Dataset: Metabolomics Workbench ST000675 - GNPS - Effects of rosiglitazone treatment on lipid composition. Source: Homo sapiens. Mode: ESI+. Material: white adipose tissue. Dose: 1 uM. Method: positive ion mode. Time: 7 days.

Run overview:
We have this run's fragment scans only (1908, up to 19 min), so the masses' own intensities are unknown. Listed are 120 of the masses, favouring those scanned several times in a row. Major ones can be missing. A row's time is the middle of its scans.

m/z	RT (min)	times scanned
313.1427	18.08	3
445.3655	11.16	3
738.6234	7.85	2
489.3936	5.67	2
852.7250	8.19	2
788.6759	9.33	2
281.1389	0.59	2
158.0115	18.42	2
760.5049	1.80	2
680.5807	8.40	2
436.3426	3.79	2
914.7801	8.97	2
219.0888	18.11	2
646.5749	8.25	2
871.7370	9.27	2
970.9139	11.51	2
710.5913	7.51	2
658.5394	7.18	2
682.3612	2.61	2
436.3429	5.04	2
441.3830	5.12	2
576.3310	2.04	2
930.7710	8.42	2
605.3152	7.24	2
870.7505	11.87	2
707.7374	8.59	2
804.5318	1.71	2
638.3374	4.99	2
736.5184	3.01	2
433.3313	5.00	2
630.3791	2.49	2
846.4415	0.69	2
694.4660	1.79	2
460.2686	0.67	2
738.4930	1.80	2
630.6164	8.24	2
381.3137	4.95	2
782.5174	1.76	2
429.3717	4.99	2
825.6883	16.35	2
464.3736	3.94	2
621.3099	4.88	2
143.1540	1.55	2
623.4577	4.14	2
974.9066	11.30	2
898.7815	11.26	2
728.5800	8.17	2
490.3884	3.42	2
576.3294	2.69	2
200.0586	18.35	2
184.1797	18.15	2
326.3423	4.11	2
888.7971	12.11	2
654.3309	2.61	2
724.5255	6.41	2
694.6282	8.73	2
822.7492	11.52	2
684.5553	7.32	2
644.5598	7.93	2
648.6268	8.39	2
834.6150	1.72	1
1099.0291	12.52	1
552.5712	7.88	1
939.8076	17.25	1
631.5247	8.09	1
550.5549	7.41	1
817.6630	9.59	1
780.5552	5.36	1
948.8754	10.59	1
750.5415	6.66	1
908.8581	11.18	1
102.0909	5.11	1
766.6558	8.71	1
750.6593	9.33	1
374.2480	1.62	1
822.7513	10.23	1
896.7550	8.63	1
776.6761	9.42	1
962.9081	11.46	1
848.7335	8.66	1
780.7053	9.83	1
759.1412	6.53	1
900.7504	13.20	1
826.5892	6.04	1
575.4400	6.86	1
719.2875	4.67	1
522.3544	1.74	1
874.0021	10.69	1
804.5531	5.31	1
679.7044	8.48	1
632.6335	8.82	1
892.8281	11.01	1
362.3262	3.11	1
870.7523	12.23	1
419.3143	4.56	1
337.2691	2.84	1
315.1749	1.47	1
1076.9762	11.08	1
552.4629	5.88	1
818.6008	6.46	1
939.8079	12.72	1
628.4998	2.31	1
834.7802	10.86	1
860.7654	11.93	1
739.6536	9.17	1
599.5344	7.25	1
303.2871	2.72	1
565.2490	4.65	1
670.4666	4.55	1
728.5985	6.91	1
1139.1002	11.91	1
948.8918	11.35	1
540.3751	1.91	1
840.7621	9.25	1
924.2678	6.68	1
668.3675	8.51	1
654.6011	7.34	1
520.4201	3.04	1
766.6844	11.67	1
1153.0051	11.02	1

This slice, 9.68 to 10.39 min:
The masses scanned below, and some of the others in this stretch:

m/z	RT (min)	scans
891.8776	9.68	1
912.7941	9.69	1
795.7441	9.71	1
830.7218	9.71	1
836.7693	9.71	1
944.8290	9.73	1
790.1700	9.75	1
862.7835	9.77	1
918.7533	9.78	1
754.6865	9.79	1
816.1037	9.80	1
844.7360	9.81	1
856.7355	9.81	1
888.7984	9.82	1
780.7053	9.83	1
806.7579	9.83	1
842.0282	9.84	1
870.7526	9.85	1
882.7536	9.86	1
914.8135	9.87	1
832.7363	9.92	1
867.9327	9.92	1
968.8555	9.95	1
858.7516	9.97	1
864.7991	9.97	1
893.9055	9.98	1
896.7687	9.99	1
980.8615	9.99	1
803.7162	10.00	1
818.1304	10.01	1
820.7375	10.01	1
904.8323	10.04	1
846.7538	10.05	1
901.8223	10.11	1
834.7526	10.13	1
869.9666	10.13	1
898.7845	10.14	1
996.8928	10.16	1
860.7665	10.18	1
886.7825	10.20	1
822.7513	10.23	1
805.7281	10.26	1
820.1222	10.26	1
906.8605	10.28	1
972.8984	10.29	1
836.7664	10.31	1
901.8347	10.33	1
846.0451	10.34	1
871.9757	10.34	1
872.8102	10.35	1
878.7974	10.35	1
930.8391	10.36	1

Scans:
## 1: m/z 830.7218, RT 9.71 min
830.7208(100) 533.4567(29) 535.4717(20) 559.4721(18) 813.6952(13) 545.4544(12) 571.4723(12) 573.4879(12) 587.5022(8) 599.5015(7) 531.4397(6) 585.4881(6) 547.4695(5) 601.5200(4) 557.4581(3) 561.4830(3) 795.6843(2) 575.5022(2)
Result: Lipid: TG 49:4 (C52H92O6, [M+NH4]+).
Peak assignments:
830.7208: C52H96NO6+ precursor
813.6952: C52H93O6+
795.6843: C52H91O5+
601.5200: C39H69O4+
599.5015: C39H67O4+
587.5022: C38H67O4+
585.4881: C38H65O4+
575.5022: C37H67O4+
573.4879: C37H65O4+
571.4723: C37H63O4+
559.4721: C36H63O4+
557.4581: C36H61O4+
547.4695: C35H63O4+
545.4544: C35H61O4+
535.4717: C34H63O4+
533.4567: C34H61O4+
531.4397: C34H59O4+

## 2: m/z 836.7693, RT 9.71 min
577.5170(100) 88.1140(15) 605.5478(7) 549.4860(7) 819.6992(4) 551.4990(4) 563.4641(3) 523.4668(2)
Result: Composition C52H102NO6+; not identified further. Class: Glycerolipids.
Peak assignments:
605.5478: C39H73O4+
577.5170: C37H69O4+
549.4860: C35H65O4+

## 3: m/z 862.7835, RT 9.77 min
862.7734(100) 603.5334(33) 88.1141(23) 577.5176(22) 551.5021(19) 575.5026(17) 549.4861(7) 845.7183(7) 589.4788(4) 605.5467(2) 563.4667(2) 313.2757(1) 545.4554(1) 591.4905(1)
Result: Composition C54H104NO6+; not identified further. Class: Glycerolipids.
Peak assignments:
605.5467: C39H73O4+
603.5334: C39H71O4+
577.5176: C37H69O4+
575.5026: C37H67O4+
563.4667: C35H63O5+
551.5021: C35H67O4+
549.4861: C35H65O4+

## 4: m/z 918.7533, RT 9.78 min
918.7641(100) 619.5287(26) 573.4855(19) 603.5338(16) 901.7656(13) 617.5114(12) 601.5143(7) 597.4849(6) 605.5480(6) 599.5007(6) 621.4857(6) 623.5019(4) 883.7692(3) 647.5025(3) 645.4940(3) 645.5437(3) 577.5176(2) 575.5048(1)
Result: Lipid: TG 56:9 (C59H96O6, [M+NH4]+).
Peak assignments:
918.7641: C59H100NO6+ precursor
647.5025: C43H67O4+
645.5437: C41H73O5+
645.4940: C43H65O4+
623.5019: C41H67O4+
621.4857: C41H65O4+
619.5287: C39H71O5+
617.5114: C39H69O5+
605.5480: C39H73O4+
603.5338: C39H71O4+
599.5007: C39H67O4+
597.4849: C39H65O4+
577.5176: C37H69O4+
575.5048: C37H67O4+
573.4855: C37H65O4+

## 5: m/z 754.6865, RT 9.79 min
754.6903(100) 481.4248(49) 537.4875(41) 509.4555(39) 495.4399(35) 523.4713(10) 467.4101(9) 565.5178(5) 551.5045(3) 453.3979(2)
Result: Lipid: TG 43:0 (C46H88O6, [M+NH4]+).
Peak assignments:
754.6903: C46H92NO6+ precursor
565.5178: C36H69O4+
551.5045: C35H67O4+
537.4875: C34H65O4+
523.4713: C33H63O4+
509.4555: C32H61O4+
495.4399: C31H59O4+
481.4248: C30H57O4+
467.4101: C29H55O4+
453.3979: C28H53O4+

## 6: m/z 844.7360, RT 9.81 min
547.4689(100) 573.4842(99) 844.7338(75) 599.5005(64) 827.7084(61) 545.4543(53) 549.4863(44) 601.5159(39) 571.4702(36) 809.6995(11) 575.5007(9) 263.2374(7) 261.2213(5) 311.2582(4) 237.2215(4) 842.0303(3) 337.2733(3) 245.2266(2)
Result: [M+NH4]+ of TG 50:4, C53H94O6 (rule-based lipid annotation).
Peak assignments:
844.7338: C53H98NO6+ precursor
827.7084: C53H95O6+
809.6995: C53H93O5+
601.5159: C39H69O4+
599.5005: C39H67O4+
575.5007: C37H67O4+
573.4842: C37H65O4+
571.4702: C37H63O4+
549.4863: C35H65O4+
547.4689: C35H63O4+
545.4543: C35H61O4+
311.2582: C19H35O3+
263.2374: C18H31O+
261.2213: C18H29O+

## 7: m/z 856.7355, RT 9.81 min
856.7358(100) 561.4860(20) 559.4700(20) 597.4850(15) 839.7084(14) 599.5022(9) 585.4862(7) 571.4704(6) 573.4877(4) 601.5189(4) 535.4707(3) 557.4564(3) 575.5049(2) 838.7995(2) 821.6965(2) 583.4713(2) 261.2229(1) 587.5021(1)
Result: Level 3: TG 51:5 | C54H94O6 | [M+NH4]+. Sum composition; the individual chains are not resolved.
Peak assignments:
856.7358: C54H98NO6+ precursor
839.7084: C54H95O6+
821.6965: C54H93O5+
601.5189: C39H69O4+
599.5022: C39H67O4+
597.4850: C39H65O4+
587.5021: C38H67O4+
585.4862: C38H65O4+
583.4713: C38H63O4+
575.5049: C37H67O4+
573.4877: C37H65O4+
571.4704: C37H63O4+
561.4860: C36H65O4+
559.4700: C36H63O4+
557.4564: C36H61O4+
535.4707: C34H63O4+
261.2229: C18H29O+

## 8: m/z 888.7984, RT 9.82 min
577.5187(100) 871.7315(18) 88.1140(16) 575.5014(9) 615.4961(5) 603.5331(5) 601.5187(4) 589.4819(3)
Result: Likely formula C56H102O6 ([M+NH4]+, ion C56H106NO6+).
Peak assignments:
603.5331: C39H71O4+
601.5187: C39H69O4+
577.5187: C37H69O4+
575.5014: C37H67O4+

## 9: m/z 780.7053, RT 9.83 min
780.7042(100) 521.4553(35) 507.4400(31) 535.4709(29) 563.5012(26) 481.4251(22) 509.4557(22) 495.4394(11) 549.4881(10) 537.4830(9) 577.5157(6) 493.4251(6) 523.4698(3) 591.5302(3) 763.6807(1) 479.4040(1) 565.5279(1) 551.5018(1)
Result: [M+NH4]+ of TG 45:1, C48H90O6 (rule-based lipid annotation).
Peak assignments:
780.7042: C48H94NO6+ precursor
577.5157: C37H69O4+
563.5012: C36H67O4+
549.4881: C35H65O4+
535.4709: C34H63O4+
523.4698: C33H63O4+
521.4553: C33H61O4+
509.4557: C32H61O4+
507.4400: C32H59O4+
495.4394: C31H59O4+
493.4251: C31H57O4+
481.4251: C30H57O4+

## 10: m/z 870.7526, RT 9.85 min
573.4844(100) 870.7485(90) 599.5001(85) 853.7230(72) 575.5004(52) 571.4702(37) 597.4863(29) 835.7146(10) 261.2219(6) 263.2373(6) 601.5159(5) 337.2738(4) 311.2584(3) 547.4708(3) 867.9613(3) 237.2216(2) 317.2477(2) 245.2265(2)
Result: [M+NH4]+ of TG 52:5, C55H96O6 (rule-based lipid annotation).
Peak assignments:
870.7485: C55H100NO6+ precursor
853.7230: C55H97O6+
835.7146: C55H95O5+
601.5159: C39H69O4+
599.5001: C39H67O4+
597.4863: C39H65O4+
575.5004: C37H67O4+
573.4844: C37H65O4+
571.4702: C37H63O4+
263.2373: C18H31O+
261.2219: C18H29O+

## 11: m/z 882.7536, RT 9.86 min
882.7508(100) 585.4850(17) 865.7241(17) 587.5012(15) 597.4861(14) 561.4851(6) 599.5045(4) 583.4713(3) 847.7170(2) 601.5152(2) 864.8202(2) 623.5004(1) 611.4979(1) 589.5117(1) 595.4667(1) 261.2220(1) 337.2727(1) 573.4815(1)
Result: Lipid: TG 53:6 (C56H96O6, [M+NH4]+). Only the total of carbons and double bonds is known.
Peak assignments:
882.7508: C56H100NO6+ precursor
865.7241: C56H97O6+
847.7170: C56H95O5+
623.5004: C41H67O4+
601.5152: C39H69O4+
599.5045: C39H67O4+
597.4861: C39H65O4+
587.5012: C38H67O4+
585.4850: C38H65O4+
583.4713: C38H63O4+
561.4851: C36H65O4+
337.2727: C21H37O3+
261.2220: C18H29O+

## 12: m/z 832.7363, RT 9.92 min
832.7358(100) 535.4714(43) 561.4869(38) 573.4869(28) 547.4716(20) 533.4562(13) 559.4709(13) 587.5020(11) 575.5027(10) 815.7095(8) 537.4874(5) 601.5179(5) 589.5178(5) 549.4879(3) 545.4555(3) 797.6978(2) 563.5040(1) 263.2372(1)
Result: [M+NH4]+ of TG 49:3, C52H94O6 (rule-based lipid annotation). Sum composition; the individual chains are not resolved.
Peak assignments:
832.7358: C52H98NO6+ precursor
815.7095: C52H95O6+
601.5179: C39H69O4+
589.5178: C38H69O4+
587.5020: C38H67O4+
575.5027: C37H67O4+
573.4869: C37H65O4+
561.4869: C36H65O4+
559.4709: C36H63O4+
549.4879: C35H65O4+
547.4716: C35H63O4+
545.4555: C35H61O4+
537.4874: C34H65O4+
535.4714: C34H63O4+
533.4562: C34H61O4+

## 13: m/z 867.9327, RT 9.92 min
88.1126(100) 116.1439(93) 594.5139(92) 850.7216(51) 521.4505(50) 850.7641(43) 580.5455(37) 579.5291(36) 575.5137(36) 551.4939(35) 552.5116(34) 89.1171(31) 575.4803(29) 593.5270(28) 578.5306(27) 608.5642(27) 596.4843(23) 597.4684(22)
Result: Fragments with one fitting formula: 116.1439 C7H18N+, 88.1126 C5H14N+. No confident formula. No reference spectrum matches.

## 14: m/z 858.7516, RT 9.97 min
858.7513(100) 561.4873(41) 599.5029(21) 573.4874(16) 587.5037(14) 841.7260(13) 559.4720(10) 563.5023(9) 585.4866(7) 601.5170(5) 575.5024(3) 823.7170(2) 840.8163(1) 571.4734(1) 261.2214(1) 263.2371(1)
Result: [M+NH4]+ of TG 51:4, C54H96O6 (rule-based lipid annotation).
Peak assignments:
858.7513: C54H100NO6+ precursor
841.7260: C54H97O6+
823.7170: C54H95O5+
601.5170: C39H69O4+
599.5029: C39H67O4+
587.5037: C38H67O4+
585.4866: C38H65O4+
575.5024: C37H67O4+
573.4874: C37H65O4+
563.5023: C36H67O4+
561.4873: C36H65O4+
559.4720: C36H63O4+

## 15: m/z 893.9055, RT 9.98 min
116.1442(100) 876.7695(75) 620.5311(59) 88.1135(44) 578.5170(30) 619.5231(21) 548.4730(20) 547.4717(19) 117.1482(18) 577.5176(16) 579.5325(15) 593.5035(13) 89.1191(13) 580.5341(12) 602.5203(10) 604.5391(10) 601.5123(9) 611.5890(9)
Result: Fragments with one fitting formula: 116.1442 C7H18N+, 88.1135 C5H14N+. No confident formula. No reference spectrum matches.

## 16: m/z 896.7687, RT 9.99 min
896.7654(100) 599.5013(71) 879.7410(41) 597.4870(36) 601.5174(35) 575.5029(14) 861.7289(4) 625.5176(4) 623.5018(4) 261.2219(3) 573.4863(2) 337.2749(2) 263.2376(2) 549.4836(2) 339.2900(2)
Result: Level 3: TG 54:6 | C57H98O6 | [M+NH4]+.
Peak assignments:
896.7654: C57H102NO6+ precursor
879.7410: C57H99O6+
861.7289: C57H97O5+
625.5176: C41H69O4+
623.5018: C41H67O4+
601.5174: C39H69O4+
599.5013: C39H67O4+
597.4870: C39H65O4+
575.5029: C37H67O4+

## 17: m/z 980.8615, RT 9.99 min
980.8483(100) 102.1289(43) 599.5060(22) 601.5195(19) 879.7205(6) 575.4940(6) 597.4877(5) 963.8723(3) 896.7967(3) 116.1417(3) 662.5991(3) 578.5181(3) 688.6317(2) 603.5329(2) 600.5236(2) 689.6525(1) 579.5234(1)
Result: Composition C63H114NO6+; not identified further. Class: Glycerolipids.
Peak assignments:
688.6317: C44H82NO4+
603.5329: C39H71O4+
601.5195: C39H69O4+
600.5236: C35H70NO6+
599.5060: C39H67O4+
597.4877: C39H65O4+
578.5181: C36H68NO4+

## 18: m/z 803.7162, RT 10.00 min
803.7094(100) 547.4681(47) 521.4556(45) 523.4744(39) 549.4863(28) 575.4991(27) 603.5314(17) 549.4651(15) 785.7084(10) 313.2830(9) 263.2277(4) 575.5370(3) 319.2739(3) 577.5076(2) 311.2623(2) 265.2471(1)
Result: Composition C51H95O6+; not identified further. Class: Glycerolipids.
Peak assignments:
803.7094: C51H95O6+ precursor
785.7084: C51H93O5+
603.5314: C39H71O4+
575.5370: C38H71O3+
549.4863: C35H65O4+
523.4744: C33H63O4+
521.4556: C33H61O4+

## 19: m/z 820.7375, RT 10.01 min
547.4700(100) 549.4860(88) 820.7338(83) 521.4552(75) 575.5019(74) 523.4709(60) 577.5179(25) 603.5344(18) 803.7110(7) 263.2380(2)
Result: Lipid: TG 48:2 (C51H94O6, [M+NH4]+).
Peak assignments:
820.7338: C51H98NO6+ precursor
803.7110: C51H95O6+
603.5344: C39H71O4+
577.5179: C37H69O4+
575.5019: C37H67O4+
549.4860: C35H65O4+
547.4700: C35H63O4+
523.4709: C33H63O4+
521.4552: C33H61O4+

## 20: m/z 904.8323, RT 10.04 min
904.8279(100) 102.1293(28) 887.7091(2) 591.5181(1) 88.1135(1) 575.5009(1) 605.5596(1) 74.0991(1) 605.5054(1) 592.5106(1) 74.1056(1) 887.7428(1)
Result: Best ion formula, uncertain: C57H110NO6+.
Peak assignments:
904.8279: C57H110NO6+ precursor
575.5009: C37H67O4+

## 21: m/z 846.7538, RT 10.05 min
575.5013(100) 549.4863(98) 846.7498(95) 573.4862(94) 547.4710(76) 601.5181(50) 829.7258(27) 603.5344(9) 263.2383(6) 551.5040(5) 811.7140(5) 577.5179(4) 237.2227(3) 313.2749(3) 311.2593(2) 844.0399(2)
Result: triacylglycerol; TG 50:3; C53H96O6; [M+NH4]+.
Peak assignments:
846.7498: C53H100NO6+ precursor
829.7258: C53H97O6+
811.7140: C53H95O5+
603.5344: C39H71O4+
601.5181: C39H69O4+
577.5179: C37H69O4+
575.5013: C37H67O4+
573.4862: C37H65O4+
551.5040: C35H67O4+
549.4863: C35H65O4+
547.4710: C35H63O4+
263.2383: C18H31O+

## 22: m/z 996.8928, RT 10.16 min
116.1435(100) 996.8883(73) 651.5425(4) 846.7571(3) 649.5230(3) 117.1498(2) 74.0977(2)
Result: Best ion formula, uncertain: C64H118NO6+. This scan alone may not settle the call.

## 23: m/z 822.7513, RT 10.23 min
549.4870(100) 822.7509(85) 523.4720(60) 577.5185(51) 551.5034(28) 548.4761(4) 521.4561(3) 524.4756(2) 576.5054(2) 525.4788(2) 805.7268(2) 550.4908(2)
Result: Level 3: TG 48:1 | C51H96O6 | [M+NH4]+.
Peak assignments:
822.7509: C51H100NO6+ precursor
577.5185: C37H69O4+
551.5034: C35H67O4+
549.4870: C35H65O4+
523.4720: C33H63O4+

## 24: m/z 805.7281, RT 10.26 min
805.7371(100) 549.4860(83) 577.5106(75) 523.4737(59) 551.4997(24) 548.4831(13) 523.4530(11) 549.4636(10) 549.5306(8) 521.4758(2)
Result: Appears at about the same time as scan 23, and the two masses fit one molecule, C51H96O6, as [M+NH4]+ there and [M+H]+ here. That would make the ion C51H97O6+.
Peak assignments:
805.7371: C51H97O6+ precursor
551.4997: C35H67O4+
549.4860: C35H65O4+
523.4737: C33H63O4+

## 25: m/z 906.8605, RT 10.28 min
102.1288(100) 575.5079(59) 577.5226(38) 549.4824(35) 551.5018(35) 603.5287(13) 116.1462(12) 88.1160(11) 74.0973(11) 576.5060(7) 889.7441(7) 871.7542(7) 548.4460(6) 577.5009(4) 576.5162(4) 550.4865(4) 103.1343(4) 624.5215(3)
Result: Fragments with one fitting formula: 102.1288 C6H16N+, 74.0973 C4H12N+. No confident formula. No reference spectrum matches.

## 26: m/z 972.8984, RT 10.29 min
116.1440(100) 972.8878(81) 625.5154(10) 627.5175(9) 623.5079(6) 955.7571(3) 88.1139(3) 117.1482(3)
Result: Best ion formula, uncertain: C62H118NO6+.

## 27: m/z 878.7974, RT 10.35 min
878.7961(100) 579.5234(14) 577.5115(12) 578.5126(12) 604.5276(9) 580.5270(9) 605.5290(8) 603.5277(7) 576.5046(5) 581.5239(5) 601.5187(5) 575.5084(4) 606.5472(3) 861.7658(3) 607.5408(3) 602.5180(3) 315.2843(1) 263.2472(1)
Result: No confident formula. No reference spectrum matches. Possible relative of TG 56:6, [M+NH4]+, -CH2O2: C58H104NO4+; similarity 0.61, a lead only.

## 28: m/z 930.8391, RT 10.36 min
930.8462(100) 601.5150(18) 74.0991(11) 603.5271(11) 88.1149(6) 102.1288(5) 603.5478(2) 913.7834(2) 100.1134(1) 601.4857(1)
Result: Best ion formula, uncertain: C59H112NO6+.
Peak assignments:
930.8462: C59H112NO6+ precursor
601.5150: C39H69O4+

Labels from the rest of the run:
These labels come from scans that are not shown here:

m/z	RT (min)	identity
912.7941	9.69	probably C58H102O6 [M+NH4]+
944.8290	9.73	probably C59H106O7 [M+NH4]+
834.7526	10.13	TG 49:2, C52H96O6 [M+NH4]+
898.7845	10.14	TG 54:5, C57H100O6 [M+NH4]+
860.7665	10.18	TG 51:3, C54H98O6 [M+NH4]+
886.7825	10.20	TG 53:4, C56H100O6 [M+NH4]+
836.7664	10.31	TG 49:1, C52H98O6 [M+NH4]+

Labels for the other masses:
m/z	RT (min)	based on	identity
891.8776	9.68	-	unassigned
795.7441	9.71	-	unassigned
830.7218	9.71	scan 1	TG 49:4, C52H92O6 [M+NH4]+
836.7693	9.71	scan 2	C52H102NO6+
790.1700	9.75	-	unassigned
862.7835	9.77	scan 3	C54H104NO6+
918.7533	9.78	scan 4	TG 56:9, C59H96O6 [M+NH4]+
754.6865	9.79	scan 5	TG 43:0, C46H88O6 [M+NH4]+
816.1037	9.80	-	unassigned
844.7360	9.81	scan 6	TG 50:4, C53H94O6 [M+NH4]+
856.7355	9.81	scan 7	TG 51:5, C54H94O6 [M+NH4]+
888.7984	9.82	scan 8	probably C56H102O6 [M+NH4]+
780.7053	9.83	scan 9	TG 45:1, C48H90O6 [M+NH4]+
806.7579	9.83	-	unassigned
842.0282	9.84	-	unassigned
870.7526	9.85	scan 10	TG 52:5, C55H96O6 [M+NH4]+
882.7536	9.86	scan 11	TG 53:6, C56H96O6 [M+NH4]+
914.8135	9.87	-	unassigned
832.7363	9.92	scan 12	TG 49:3, C52H94O6 [M+NH4]+
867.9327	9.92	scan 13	unassigned
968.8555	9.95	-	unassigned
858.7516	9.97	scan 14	TG 51:4, C54H96O6 [M+NH4]+
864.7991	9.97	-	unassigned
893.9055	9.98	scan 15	unassigned
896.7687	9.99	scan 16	TG 54:6, C57H98O6 [M+NH4]+
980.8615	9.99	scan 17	C63H114NO6+
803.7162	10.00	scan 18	C51H95O6+
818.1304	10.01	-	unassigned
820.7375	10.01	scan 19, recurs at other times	TG 48:2, C51H94O6 [M+NH4]+ (perhaps background, or a peak's tail)
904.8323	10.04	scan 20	tentatively C57H110NO6+
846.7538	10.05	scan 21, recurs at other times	TG 50:3, C53H96O6 [M+NH4]+ (perhaps background, or a peak's tail)
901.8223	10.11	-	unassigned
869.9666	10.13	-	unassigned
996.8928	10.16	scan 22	tentatively C64H118NO6+
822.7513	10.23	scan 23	TG 48:1, C51H96O6 [M+NH4]+
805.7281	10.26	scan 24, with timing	probably [M+H]+ of the molecule that gives 822.7513 (TG 48:1)
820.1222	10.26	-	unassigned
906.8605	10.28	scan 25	unassigned
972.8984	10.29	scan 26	tentatively C62H118NO6+
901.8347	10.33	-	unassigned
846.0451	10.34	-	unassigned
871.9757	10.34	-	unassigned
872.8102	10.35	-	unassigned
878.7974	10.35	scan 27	unassigned
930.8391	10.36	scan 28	tentatively C59H112NO6+

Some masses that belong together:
- At 10.23 min, 2 masses probably come from one molecule, TG 48:1 (C51H96O6): 822.7513 [M+NH4]+ and 805.7281 [M+H]+.